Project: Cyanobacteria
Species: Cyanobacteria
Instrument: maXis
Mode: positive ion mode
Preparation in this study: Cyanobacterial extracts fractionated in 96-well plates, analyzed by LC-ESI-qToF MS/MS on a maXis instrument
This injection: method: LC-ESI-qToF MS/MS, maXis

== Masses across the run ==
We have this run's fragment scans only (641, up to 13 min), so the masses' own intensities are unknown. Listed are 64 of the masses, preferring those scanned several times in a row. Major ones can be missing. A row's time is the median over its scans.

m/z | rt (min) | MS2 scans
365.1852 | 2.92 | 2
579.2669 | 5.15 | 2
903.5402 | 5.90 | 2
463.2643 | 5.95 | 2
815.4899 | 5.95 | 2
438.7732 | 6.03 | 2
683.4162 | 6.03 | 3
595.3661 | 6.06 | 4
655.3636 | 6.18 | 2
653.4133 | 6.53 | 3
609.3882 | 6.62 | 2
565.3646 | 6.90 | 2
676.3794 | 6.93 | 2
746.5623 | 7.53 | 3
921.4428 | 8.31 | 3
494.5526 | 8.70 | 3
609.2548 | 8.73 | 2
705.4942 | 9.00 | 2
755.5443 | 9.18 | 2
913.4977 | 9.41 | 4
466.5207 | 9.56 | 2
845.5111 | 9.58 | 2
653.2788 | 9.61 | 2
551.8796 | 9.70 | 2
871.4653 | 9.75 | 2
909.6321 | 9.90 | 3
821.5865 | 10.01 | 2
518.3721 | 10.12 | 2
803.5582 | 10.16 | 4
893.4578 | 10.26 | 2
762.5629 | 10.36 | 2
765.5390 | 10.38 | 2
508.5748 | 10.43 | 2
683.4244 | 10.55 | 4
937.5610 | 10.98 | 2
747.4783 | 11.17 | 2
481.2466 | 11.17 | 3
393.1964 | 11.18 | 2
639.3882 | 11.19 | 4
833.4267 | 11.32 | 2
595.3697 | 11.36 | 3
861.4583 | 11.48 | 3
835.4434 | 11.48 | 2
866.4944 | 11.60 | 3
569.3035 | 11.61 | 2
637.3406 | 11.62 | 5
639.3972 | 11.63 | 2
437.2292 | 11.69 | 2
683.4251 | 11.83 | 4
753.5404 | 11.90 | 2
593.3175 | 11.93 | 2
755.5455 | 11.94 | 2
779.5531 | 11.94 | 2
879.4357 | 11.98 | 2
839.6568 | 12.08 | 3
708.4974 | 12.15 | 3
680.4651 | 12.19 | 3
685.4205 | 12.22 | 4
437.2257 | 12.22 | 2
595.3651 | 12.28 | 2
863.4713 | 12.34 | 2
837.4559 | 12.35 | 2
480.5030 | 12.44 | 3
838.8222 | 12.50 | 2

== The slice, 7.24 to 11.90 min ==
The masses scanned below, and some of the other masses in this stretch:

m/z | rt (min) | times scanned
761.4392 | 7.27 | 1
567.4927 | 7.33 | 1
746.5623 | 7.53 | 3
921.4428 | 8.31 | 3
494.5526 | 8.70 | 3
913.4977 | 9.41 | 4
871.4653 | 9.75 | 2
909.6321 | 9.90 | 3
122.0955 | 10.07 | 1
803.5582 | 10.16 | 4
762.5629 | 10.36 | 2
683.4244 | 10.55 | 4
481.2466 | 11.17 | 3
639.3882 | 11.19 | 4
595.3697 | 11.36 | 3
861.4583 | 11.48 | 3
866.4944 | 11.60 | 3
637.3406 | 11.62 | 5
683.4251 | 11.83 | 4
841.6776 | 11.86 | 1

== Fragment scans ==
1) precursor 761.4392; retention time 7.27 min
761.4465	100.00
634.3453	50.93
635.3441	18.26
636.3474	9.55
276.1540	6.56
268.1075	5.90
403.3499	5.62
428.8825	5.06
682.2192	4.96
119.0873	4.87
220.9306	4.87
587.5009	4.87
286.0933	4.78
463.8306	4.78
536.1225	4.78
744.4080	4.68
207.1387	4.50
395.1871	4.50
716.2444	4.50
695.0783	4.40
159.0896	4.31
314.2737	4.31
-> Tentative composition C41H62N4NaO8+. Another ion of the same compound would help confirm this.
Peaks:
  761.4465 precursor
  207.1387 C13H19O2+
  159.0896 C8H12N2Na+
  119.0873 C9H11+

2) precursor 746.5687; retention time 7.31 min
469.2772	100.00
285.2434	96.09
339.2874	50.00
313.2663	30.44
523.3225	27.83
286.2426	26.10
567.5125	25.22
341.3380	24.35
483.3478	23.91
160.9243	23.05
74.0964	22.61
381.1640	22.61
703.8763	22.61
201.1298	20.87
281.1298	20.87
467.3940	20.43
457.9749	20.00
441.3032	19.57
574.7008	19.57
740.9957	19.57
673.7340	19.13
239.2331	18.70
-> Tentative composition C41H81NO8P+.
Peaks:
  567.5125 C39H67O2+
  483.3478 C24H52O7P+
  341.3380 C22H45O2+
  339.2874 C21H39O3+
  285.2434 C17H33O3+

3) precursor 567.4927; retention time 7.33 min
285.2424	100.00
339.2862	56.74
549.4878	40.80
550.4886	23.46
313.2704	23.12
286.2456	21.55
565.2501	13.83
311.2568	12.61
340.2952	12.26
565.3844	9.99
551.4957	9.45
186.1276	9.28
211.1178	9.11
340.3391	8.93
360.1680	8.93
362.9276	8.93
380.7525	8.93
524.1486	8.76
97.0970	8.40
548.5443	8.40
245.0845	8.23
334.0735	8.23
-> Tentative composition C35H67O5+.
Peaks:
  549.4878 C35H65O4+ (H2O lost)
  339.2862 C21H39O3+
  313.2704 C19H37O3+
  311.2568 C19H35O3+
  285.2424 C17H33O3+

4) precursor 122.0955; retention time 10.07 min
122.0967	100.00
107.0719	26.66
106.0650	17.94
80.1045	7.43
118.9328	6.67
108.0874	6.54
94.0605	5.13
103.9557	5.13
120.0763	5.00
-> Ion C8H12N+, likely [M+H]+ of C8H11N; structure open. This scan alone may not settle the call.
Possible structures for C8H11N [M+H]+ (probability):
  2,4,6-Trimethylpyridine, Cc1cc(C)nc(C)c1, p=0.23
  5-Ethyl-2-methylpyridine, CCc1ccc(C)nc1, p=0.03
  2,3,6-trimethylpyridine, Cc1ccc(C)c(C)n1, p=0.03
  not listed, p=0.71
Peaks:
  122.0967 precursor
  106.0650 C7H8N+ (CH4 lost)

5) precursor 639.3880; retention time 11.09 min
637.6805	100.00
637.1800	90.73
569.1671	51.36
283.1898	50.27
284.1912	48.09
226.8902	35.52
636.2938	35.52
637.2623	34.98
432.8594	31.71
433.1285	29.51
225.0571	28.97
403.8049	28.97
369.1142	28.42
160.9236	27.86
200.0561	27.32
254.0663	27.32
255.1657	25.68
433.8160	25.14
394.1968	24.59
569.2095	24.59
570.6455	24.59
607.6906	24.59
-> Tentative composition C36H56NaO8+. This scan alone may not settle the call.

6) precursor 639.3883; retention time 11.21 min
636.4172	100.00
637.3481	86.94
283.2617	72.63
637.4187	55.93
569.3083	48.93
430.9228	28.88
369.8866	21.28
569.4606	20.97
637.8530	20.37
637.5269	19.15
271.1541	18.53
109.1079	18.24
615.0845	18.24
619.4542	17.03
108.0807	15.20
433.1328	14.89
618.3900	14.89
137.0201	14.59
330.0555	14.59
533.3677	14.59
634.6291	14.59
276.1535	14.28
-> Tentative composition C36H56NaO8+. This scan alone may not settle the call.

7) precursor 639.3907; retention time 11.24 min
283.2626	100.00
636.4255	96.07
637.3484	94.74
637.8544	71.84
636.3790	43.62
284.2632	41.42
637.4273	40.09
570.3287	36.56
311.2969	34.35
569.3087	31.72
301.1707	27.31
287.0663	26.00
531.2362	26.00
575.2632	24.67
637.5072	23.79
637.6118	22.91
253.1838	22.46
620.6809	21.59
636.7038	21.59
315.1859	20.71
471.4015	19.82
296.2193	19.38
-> Tentative composition C36H56NaO8+. This scan alone may not settle the call. Some main peaks are unassigned, so the spectrum may be mixed.

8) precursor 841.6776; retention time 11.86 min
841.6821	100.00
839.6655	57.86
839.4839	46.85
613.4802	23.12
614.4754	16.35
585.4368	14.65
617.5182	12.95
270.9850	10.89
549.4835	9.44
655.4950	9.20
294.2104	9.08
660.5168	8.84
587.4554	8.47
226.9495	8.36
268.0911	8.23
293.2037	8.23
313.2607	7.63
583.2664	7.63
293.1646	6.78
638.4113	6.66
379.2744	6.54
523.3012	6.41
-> Tentative composition C44H93N2O12+. Another ion of the same compound would help confirm this.

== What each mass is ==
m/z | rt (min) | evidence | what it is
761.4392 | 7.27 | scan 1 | tentatively C41H62N4NaO8+
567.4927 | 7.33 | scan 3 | tentatively C35H67O5+
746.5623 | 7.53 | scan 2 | tentatively C41H81NO8P+
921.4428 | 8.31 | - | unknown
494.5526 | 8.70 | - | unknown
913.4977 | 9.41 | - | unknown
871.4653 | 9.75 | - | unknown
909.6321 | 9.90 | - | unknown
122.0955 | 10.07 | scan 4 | probably C8H11N [M+H]+
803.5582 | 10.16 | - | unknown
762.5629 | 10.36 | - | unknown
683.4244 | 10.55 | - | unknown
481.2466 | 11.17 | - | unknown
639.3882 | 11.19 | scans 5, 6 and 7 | tentatively C36H56NaO8+
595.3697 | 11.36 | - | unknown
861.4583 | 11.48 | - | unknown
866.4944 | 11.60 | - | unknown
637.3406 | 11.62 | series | likely an ethoxylated polymer, one of a series with steps of C2H4O
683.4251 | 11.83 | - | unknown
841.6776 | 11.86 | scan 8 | tentatively C44H93N2O12+